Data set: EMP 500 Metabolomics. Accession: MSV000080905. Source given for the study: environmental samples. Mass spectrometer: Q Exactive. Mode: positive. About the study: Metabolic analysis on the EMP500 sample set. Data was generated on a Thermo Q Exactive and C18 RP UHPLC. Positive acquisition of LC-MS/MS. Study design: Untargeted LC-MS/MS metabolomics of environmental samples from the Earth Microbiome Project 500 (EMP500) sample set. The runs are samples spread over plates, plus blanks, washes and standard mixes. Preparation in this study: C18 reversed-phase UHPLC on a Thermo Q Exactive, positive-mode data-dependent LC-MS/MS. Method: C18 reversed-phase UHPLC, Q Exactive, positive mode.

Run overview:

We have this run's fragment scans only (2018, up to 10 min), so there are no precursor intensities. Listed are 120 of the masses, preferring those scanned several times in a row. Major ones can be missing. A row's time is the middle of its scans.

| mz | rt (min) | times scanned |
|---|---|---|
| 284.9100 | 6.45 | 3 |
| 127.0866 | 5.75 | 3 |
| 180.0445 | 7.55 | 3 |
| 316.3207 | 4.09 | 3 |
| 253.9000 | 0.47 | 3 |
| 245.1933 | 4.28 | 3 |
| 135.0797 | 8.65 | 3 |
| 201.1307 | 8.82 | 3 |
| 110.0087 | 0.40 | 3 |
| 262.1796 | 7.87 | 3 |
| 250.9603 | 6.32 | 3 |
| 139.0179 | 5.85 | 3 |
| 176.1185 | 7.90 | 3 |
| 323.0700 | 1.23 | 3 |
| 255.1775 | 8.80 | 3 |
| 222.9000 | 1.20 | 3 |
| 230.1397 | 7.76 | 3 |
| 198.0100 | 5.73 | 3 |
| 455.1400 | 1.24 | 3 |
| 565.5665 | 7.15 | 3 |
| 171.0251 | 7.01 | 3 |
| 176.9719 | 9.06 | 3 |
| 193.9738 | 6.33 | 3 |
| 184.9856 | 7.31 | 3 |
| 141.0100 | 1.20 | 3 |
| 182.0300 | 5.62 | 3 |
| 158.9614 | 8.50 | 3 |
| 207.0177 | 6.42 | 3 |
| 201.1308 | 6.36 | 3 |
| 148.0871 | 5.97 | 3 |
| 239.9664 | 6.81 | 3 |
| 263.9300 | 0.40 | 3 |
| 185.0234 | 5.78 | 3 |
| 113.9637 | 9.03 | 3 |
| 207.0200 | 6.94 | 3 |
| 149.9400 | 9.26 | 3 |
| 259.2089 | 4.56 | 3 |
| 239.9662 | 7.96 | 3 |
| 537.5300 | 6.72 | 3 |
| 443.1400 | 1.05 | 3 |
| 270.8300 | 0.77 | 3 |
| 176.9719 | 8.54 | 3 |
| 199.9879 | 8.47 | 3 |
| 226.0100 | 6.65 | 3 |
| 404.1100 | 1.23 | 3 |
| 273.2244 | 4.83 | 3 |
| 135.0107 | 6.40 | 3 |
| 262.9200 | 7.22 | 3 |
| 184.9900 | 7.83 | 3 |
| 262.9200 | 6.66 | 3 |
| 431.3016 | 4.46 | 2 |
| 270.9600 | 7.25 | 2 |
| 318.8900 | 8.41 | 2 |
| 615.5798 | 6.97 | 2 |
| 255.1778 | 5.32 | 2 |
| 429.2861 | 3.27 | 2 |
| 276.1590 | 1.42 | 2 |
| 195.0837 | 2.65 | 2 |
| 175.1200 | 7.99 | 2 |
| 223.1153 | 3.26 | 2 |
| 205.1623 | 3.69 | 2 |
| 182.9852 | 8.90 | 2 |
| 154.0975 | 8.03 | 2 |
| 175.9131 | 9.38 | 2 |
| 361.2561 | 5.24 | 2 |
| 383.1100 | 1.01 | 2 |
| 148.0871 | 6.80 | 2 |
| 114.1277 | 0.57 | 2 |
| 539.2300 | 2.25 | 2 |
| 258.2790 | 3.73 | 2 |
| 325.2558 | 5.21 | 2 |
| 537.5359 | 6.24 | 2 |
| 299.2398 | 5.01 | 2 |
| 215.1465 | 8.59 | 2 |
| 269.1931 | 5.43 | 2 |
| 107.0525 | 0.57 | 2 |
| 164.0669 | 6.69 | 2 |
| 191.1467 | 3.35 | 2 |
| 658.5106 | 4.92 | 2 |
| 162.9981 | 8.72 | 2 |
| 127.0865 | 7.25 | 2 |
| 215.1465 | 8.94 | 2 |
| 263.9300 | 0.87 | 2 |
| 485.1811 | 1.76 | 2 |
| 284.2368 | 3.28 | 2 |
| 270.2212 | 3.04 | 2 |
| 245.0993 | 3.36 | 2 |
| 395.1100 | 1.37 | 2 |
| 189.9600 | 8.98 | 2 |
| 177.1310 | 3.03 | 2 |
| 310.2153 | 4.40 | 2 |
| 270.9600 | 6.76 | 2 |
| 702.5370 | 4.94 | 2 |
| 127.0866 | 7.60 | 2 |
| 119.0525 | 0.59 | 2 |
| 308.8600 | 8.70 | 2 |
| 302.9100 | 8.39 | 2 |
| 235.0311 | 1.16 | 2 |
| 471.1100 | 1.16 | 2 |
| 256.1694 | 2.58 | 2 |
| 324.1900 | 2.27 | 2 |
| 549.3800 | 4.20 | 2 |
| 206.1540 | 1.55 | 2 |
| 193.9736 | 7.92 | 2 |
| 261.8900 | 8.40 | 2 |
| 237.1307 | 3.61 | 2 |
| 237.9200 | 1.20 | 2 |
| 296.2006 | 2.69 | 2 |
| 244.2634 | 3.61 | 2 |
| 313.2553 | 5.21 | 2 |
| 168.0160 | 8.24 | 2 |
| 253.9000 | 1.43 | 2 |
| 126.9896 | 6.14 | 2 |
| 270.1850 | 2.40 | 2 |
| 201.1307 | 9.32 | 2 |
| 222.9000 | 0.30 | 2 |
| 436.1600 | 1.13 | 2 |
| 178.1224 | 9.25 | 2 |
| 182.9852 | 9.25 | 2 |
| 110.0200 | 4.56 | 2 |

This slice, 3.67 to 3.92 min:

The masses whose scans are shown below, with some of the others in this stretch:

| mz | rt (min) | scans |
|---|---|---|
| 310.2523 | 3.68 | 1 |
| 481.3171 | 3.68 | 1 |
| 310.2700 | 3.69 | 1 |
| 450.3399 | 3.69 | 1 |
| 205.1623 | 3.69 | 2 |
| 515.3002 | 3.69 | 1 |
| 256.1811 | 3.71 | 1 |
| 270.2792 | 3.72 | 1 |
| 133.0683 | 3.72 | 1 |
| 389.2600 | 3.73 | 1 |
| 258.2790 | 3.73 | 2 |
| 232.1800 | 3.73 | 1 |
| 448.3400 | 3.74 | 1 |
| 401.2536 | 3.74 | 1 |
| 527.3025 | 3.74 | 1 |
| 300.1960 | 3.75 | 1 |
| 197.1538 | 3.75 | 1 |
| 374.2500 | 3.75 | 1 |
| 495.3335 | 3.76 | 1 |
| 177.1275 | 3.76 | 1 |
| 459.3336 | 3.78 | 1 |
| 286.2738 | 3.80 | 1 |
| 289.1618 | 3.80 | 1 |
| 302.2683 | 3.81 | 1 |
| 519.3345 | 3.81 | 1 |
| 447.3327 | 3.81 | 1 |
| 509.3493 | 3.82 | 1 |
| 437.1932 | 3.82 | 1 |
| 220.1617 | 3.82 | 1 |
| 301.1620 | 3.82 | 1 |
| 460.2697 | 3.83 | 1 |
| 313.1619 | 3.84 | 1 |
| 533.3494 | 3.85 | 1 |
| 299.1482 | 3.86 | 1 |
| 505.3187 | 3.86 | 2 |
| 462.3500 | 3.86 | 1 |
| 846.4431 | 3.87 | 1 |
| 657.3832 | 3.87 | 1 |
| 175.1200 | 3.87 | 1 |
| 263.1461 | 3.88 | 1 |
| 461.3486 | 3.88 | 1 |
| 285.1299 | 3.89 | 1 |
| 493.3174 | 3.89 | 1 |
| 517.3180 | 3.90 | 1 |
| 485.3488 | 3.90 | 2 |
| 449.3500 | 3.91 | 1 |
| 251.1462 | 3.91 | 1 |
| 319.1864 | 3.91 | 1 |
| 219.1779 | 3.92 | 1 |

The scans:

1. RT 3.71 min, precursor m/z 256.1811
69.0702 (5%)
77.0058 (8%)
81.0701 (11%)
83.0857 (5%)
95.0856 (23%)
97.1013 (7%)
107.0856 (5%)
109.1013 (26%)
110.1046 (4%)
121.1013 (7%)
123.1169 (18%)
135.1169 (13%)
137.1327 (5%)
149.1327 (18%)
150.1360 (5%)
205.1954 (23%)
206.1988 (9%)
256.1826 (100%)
Ion formula probably C15H27OS+. The selected precursor is its M+1 isotope peak. Confidence 0.62.

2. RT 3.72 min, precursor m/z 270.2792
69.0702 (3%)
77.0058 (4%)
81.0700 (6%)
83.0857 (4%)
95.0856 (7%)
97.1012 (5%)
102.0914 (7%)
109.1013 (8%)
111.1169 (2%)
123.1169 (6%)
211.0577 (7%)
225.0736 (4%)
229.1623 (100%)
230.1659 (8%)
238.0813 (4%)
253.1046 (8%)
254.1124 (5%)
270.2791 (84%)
Ion formula probably C17H36NO+.

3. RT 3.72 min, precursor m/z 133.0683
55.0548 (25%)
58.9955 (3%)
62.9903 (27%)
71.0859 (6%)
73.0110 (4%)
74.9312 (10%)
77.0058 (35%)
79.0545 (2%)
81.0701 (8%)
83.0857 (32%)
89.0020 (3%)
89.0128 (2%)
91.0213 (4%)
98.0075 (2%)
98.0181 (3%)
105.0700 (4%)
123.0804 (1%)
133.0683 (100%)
Ion formula probably C6H13OS+. Confidence 0.70.
Candidates for C6H12OS [M+H]+, with the chance of each: 1-sulfinylhexane, CCCCCC=S=O, p=17% | 3-methyl-1-sulfinylpentane, CCC(C)CC=S=O, p=4% | none of these, p=79%
Peak formulas, by exact mass: 133.0683 = precursor | 91.0213 = C3H7OS+ loss of C3H6 | 83.0857 = C6H11+ loss of H2OS | 81.0701 = C6H9+ | 79.0545 = C6H7+ | 77.0058 = C2H5OS+ loss of C4H8 | 73.0110 = C3H5S+ loss of C3H8O | 71.0859 = C5H11+ loss of CH2OS | 62.9903 = CH3OS+ loss of C5H10 | 58.9955 = C2H3S+ loss of C4H10O | 55.0548 = C4H7+ loss of C2H6OS

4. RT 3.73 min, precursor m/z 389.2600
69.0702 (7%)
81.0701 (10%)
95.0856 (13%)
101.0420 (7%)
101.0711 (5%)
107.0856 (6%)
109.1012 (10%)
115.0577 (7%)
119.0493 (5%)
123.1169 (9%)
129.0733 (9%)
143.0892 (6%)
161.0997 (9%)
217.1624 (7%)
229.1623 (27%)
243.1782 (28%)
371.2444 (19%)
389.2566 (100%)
Fragments with one fitting formula: 123.1169 C9H15+, 109.1012 C8H13+, 107.0856 C8H11+, 101.0711 C4H9N2O+, 95.0856 C7H11+, 81.0701 C6H9+, 69.0702 C5H9+. Formula: undetermined. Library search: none.

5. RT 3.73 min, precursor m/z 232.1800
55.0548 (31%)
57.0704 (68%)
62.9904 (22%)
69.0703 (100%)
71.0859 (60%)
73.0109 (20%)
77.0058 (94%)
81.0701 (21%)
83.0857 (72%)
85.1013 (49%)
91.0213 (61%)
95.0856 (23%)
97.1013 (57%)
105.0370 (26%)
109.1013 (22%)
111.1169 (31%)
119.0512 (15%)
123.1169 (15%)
Fragments with one fitting formula: 123.1169 C9H15+, 111.1169 C8H15+, 109.1013 C8H13+, 97.1013 C7H13+, 95.0856 C7H11+, 85.1013 C6H13+, 83.0857 C6H11+, 81.0701 C6H9+, 71.0859 C5H11+, 69.0703 C5H9+, 57.0704 C4H9+, 55.0548 C4H7+. Formula: undetermined. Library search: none.

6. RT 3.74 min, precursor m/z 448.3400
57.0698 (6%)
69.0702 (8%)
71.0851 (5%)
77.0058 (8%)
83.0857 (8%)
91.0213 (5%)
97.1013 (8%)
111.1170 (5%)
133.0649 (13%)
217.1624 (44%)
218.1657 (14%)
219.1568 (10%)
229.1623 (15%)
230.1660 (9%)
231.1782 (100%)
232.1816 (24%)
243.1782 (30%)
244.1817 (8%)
Fragments with one fitting formula: 111.1170 C8H15+, 97.1013 C7H13+, 83.0857 C6H11+, 71.0851 C5H11+, 69.0702 C5H9+, 57.0698 C4H9+. Formula: undetermined. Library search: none.

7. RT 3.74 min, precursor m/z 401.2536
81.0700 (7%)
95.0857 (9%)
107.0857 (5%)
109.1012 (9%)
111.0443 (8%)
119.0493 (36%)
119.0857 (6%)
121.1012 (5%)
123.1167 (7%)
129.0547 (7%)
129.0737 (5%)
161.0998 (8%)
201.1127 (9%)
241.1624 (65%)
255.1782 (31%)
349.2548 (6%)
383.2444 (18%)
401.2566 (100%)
Mass differences fit H2O to 383.2444. Fragments with one fitting formula: 129.0547 C6H9O3+, 123.1167 C9H15+, 121.1012 C9H13+, 119.0857 C9H11+, 111.0443 C6H7O2+, 109.1012 C8H13+, 107.0857 C8H11+, 95.0857 C7H11+, 81.0700 C6H9+. Formula: undetermined. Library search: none.

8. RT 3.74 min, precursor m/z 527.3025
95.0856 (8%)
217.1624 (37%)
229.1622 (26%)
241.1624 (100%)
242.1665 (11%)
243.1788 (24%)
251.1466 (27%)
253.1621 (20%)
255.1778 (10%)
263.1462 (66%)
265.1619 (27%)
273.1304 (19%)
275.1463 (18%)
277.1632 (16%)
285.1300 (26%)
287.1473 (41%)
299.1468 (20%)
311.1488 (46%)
Fragments with one fitting formula: 95.0856 C7H11+. Formula: undetermined. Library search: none.

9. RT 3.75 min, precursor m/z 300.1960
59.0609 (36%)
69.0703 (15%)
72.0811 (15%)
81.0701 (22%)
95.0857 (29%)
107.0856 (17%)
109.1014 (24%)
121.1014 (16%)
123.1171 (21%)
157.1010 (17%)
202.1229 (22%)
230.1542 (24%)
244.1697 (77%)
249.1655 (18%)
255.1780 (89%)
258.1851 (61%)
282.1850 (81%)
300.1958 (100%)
Ion formula probably C19H26NO2+. Confidence 0.85.
Candidates for C19H25NO2 [M+H]+, with the chance of each: CC12CCC3C(C=CC4=C(N)C(=O)CCC43C)C1CCC2=O, p=32% | CC12CCC3C(C=CC4C(=N)C(=O)CCC43C)C1CCC2=O, p=4% | none of these, p=64%
Peak formulas, by exact mass: 300.1958 = precursor | 282.1850 = C19H24NO+ loss of H2O | 258.1851 = C17H24NO+ loss of C2H2O | 244.1697 = C16H22NO+ loss of C3H4O | 230.1542 = C15H20NO+ loss of C4H6O | 202.1229 = C13H16NO+ loss of C6H10O | 157.1010 = C12H13+ | 123.1171 = C9H15+ | 121.1014 = C9H13+ | 109.1014 = C8H13+ | 107.0856 = C8H11+ | 95.0857 = C7H11+ | 81.0701 = C6H9+ | 72.0811 = C4H10N+ | 69.0703 = C5H9+

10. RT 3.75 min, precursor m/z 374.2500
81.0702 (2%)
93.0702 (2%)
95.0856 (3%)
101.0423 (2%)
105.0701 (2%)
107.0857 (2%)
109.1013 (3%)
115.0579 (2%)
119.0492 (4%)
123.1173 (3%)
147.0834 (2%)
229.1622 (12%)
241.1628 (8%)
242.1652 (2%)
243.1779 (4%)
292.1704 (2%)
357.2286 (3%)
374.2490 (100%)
Fragments with one fitting formula: 123.1173 C9H15+, 109.1013 C8H13+, 107.0857 C8H11+, 105.0701 C8H9+, 95.0856 C7H11+, 93.0702 C7H9+, 81.0702 C6H9+. Tentative formulas, best first: C23H36NOS+ 0.32. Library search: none.

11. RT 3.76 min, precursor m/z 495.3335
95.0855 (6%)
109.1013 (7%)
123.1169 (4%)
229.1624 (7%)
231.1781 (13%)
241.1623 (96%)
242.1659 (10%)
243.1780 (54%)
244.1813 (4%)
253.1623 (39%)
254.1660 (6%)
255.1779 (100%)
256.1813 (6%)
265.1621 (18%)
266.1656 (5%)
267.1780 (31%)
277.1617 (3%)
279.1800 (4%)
Fragments with one fitting formula: 109.1013 C8H13+, 95.0855 C7H11+. Formula: undetermined. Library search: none.

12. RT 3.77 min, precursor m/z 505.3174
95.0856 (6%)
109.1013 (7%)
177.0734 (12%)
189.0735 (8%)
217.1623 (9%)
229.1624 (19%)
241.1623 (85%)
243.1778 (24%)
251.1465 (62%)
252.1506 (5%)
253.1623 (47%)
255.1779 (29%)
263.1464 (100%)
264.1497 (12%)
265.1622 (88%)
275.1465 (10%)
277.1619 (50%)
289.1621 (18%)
Fragments with one fitting formula: 109.1013 C8H13+, 95.0856 C7H11+. Formula: undetermined. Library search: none.

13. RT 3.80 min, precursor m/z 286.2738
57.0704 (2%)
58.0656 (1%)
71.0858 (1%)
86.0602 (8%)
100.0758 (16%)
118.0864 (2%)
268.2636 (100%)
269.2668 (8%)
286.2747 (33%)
Ion C17H36NO2+, likely [M+H]+ of C17H35NO2; structure open. Confidence 0.90.
Peak formulas, by exact mass: 286.2747 = precursor | 268.2636 = C17H34NO+ loss of H2O | 100.0758 = C5H10NO+ | 86.0602 = C4H8NO+

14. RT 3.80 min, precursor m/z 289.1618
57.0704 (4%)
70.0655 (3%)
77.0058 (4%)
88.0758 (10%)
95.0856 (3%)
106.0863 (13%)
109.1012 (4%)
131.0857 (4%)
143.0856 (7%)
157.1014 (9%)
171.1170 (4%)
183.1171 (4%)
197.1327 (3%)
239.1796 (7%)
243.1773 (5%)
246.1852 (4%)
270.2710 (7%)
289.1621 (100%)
Fragments with one fitting formula: 171.1170 C13H15+, 157.1014 C12H13+, 143.0856 C11H11+, 131.0857 C10H11+, 109.1012 C8H13+, 106.0863 C4H12NO2+, 95.0856 C7H11+, 88.0758 C4H10NO+, 70.0655 C4H8N+, 57.0704 C4H9+. Commonly read as 70.0655 (proline immonium), though other structures fit. Formula: undetermined. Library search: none.

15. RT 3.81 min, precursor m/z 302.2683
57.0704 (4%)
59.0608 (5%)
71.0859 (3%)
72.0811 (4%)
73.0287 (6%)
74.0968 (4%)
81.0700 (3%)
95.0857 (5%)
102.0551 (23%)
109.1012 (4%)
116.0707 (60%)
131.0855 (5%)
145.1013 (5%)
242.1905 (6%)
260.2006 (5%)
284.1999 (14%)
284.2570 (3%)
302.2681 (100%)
[M+H]+ of C17H35NO3; a weak lead is CCCCCCCCCCCCCNC(C(=O)O)C(C)O or something close to it. A better scan would help confirm this. Confidence 0.63.
Peak formulas, by exact mass: 302.2681 = precursor | 145.1013 = C11H13+ | 131.0855 = C10H11+ | 116.0707 = C5H10NO2+ | 109.1012 = C8H13+ | 102.0551 = C4H8NO2+ | 95.0857 = C7H11+ | 81.0700 = C6H9+ | 74.0968 = C4H12N+ | 73.0287 = C3H5O2+ | 72.0811 = C4H10N+ | 71.0859 = C5H11+ | 57.0704 = C4H9+

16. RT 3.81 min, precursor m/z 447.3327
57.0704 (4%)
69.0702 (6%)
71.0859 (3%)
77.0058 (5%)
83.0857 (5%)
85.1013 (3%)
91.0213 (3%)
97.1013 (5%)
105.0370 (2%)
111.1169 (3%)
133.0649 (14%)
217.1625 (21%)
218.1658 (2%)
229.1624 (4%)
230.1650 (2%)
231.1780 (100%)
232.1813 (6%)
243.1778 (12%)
Fragments with one fitting formula: 69.0702 C5H9+. Tentative formulas, best first: C25H51O2S2+ 0.38. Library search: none.

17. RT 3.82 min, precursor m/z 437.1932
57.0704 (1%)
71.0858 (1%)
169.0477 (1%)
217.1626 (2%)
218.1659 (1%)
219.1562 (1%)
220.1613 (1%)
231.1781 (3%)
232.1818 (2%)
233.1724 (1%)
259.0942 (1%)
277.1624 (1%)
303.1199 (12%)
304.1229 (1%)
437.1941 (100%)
Ion formula probably C24H30NaO6+. Confidence 0.73.
Candidates for C24H30O6 [M+Na]+, with the chance of each: Dimethyldibenzylidene sorbitol, Cc1ccc(C2OC3COC(c4ccc(C)c(C)c4)OC3C(C(O)CO)O2)cc1C, p=43% | CCc1ccc(C2OC3COC(c4ccc(CC)cc4)OC3C(C(O)CO)O2)cc1, p=14% | none of these, p=43%
Peak formulas, by exact mass: 437.1941 = precursor | 303.1199 = C15H20NaO5+ | 259.0942 = C13H16NaO4+ | 232.1818 = C16H24O+• | 218.1659 = C15H22O+• | 169.0477 = C6H10NaO4+ | 71.0858 = C5H11+ | 57.0704 = C4H9+

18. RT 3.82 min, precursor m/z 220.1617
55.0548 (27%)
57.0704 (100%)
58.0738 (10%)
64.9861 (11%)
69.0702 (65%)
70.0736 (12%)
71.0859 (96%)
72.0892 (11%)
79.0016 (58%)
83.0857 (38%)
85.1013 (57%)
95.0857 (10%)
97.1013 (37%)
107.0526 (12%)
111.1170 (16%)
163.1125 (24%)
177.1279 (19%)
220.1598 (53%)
Formula: undetermined. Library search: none.

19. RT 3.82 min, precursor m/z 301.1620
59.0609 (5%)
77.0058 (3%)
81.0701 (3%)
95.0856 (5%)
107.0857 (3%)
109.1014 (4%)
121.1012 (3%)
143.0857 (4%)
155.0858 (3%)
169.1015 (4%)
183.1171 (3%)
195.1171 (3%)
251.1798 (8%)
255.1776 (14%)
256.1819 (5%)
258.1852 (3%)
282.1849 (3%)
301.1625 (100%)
Fragments with one fitting formula: 169.1015 C13H13+, 155.0858 C12H11+, 143.0857 C11H11+, 121.1012 C9H13+, 109.1014 C8H13+, 107.0857 C8H11+, 95.0856 C7H11+, 81.0701 C6H9+, 59.0609 C2H7N2+. Formula: undetermined. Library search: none.

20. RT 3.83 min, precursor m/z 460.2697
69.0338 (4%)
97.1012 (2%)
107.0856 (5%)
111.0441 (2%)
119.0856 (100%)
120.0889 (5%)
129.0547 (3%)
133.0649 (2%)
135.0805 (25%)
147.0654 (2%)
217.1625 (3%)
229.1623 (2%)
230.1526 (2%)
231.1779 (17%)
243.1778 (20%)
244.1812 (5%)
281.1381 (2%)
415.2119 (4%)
Ion formula probably C26H38NO6+. A better scan would help confirm this. Confidence 0.75.
Peak formulas, by exact mass: 135.0805 = C9H11O+ | 119.0856 = C9H11+ | 107.0856 = C8H11+

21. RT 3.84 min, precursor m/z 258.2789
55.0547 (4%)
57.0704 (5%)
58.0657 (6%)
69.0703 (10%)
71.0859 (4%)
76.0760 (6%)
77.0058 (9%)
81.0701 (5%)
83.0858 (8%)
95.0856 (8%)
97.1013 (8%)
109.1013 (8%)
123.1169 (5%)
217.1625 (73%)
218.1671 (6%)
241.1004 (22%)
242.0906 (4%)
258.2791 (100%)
The ion is C16H36NO+.

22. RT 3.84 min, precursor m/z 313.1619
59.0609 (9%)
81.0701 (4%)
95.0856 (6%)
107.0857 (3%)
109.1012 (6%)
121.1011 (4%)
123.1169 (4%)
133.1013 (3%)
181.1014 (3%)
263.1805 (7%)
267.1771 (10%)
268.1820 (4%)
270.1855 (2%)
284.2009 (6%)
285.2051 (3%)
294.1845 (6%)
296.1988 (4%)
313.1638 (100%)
Ion formula probably C14H26NaO6+. This ion alone may not settle the call.

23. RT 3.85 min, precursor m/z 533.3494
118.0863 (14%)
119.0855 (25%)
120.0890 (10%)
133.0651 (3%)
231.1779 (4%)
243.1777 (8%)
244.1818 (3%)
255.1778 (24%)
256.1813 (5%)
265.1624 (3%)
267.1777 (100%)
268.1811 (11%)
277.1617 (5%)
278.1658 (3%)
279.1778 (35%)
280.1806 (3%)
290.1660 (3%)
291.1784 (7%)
The ion at 267.1777 would be the monomer if this is a proton-bound dimer. Fragments with one fitting formula: 119.0855 C9H11+, 118.0863 C5H12NO2+. Formula: undetermined. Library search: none.

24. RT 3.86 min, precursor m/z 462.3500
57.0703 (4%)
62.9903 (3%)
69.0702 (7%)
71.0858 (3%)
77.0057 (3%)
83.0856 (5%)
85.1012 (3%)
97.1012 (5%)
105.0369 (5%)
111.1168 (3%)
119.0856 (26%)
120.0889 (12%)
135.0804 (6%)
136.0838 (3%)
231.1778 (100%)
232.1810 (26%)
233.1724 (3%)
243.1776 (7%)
Fragments with one fitting formula: 135.0804 C9H11O+, 119.0856 C9H11+, 69.0702 C5H9+. Formula: undetermined. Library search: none.

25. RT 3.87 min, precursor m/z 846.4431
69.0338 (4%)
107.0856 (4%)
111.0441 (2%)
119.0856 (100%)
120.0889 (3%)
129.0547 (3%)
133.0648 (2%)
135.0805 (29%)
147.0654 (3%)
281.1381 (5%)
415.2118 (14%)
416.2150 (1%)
Ion formula probably C48H64NO12+. This ion alone may not settle the call. Confidence 0.70.
Peak formulas, by exact mass: 415.2118 = C24H31O6+ | 281.1381 = C15H21O5+ | 135.0805 = C9H11O+ | 119.0856 = C9H11+

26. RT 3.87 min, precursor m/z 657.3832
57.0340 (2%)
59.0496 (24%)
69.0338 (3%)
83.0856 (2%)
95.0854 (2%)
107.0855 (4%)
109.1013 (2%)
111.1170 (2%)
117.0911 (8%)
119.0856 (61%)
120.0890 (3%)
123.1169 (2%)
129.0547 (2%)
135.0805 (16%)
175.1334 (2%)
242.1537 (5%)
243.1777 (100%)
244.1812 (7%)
Fragments with one fitting formula: 135.0805 C9H11O+, 119.0856 C9H11+, 117.0911 C6H13O2+, 59.0496 C3H7O+. Formula: undetermined. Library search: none.

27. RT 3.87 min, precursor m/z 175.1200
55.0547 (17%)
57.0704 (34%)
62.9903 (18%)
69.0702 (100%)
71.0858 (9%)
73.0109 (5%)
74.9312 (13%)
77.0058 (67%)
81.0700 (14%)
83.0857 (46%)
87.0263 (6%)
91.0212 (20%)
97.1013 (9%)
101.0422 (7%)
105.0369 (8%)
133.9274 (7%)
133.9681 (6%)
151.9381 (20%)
Fragments with one fitting formula: 97.1013 C7H13+, 83.0857 C6H11+, 81.0700 C6H9+, 71.0858 C5H11+, 69.0702 C5H9+, 57.0704 C4H9+, 55.0547 C4H7+. Formula: undetermined. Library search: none.

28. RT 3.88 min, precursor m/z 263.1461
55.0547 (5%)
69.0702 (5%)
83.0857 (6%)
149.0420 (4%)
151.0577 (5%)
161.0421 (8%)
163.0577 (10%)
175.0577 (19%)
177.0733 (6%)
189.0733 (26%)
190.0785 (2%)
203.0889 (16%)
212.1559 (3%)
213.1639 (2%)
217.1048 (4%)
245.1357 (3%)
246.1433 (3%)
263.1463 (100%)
Ion C16H23OS+, likely [M+H]+ of C16H22OS; structure open. Confidence 0.80.
Candidates for C16H22OS [M+H]+, with the chance of each: CC1(C)CCCC2(C)c3ccccc3S(=O)CC12 (in silico), p=11% | none of these, p=89%
Peak formulas, by exact mass: 263.1463 = precursor | 246.1433 = C16H22S+• | 245.1357 = C16H21S+ loss of H2O | 217.1048 = C14H17S+ loss of C2H6O | 213.1639 = C16H21+ loss of H2OS | 203.0889 = C13H15S+ loss of C3H8O | 189.0733 = C12H13S+ loss of C4H10O | 177.0733 = C11H13S+ loss of C5H10O | 175.0577 = C11H11S+ loss of C5H12O | 163.0577 = C10H11S+ | 161.0421 = C10H9S+ | 151.0577 = C9H11S+ | 149.0420 = C9H9S+ | 83.0857 = C6H11+ | 69.0702 = C5H9+ | 55.0547 = C4H7+

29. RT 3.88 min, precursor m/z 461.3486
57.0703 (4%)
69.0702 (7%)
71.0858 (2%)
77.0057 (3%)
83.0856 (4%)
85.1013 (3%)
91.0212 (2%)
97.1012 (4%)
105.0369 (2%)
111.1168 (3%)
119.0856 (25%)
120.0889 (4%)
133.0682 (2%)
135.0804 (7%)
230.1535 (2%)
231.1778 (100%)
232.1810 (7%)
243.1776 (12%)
The ion is C26H45N4O3+. A better scan would help confirm this. Much of the strong signal is not assigned to this ion.

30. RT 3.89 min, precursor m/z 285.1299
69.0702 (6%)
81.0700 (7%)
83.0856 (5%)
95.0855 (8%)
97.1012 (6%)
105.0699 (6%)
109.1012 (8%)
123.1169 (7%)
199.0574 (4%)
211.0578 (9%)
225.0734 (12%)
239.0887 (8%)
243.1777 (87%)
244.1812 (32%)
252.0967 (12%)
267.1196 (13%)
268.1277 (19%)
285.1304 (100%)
Mass differences fit H2O to 267.1196. Fragments with one fitting formula: 123.1169 C9H15+, 109.1012 C8H13+, 105.0699 C8H9+, 97.1012 C7H13+, 95.0855 C7H11+, 83.0856 C6H11+, 81.0700 C6H9+, 69.0702 C5H9+. Formula: undetermined. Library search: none.

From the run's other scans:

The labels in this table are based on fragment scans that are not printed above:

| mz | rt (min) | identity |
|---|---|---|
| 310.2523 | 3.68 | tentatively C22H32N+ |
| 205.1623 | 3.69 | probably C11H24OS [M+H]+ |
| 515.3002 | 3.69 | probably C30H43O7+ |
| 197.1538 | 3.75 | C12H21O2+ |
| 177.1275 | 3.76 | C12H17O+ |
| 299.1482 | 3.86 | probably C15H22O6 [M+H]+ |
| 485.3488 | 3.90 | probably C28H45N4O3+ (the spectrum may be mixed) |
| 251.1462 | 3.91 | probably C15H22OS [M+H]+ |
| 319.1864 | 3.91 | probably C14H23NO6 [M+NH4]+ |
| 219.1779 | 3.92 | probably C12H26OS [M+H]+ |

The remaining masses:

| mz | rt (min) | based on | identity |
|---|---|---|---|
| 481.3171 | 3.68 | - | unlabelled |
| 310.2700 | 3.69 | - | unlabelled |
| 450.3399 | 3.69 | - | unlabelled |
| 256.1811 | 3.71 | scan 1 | perhaps an isotope peak of C15H27OS+ |
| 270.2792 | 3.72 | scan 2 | tentatively C17H36NO+ |
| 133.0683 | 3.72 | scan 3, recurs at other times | tentatively C6H13OS+ (perhaps background, or a peak's tail) |
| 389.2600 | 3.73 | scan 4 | unlabelled |
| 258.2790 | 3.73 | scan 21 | probably C16H36NO+ |
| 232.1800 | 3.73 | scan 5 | unlabelled |
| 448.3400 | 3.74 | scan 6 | unlabelled |
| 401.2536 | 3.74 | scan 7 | unlabelled |
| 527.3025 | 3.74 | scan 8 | unlabelled |
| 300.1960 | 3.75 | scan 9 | tentatively C19H26NO2+ |
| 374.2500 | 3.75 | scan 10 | unlabelled |
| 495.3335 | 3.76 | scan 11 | unlabelled |
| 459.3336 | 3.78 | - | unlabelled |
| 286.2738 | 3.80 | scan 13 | probably C17H35NO2 [M+H]+ |
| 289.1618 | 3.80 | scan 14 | unlabelled |
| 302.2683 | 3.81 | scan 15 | tentatively CCCCCCCCCCCCCNC(C(=O)O)C(C)O or an isomer, C17H35NO3 [M+H]+ |
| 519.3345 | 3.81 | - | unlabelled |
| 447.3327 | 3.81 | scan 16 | unlabelled |
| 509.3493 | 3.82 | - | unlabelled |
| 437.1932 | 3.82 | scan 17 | tentatively C24H30NaO6+ |
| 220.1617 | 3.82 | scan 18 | unlabelled |
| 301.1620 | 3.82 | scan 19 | unlabelled |
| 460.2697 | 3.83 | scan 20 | tentatively C26H38NO6+ |
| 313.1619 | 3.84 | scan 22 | tentatively C14H26NaO6+ |
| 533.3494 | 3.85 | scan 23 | unlabelled |
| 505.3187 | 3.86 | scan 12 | unlabelled |
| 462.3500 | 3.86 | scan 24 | unlabelled |
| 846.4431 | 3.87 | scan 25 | tentatively C48H64NO12+ |
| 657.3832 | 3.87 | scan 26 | unlabelled |
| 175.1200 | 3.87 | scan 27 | unlabelled |
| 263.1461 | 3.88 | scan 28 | probably C16H22OS [M+H]+ |
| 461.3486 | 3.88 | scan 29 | probably C26H45N4O3+ (the spectrum may be mixed) |
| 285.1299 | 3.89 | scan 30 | unlabelled |
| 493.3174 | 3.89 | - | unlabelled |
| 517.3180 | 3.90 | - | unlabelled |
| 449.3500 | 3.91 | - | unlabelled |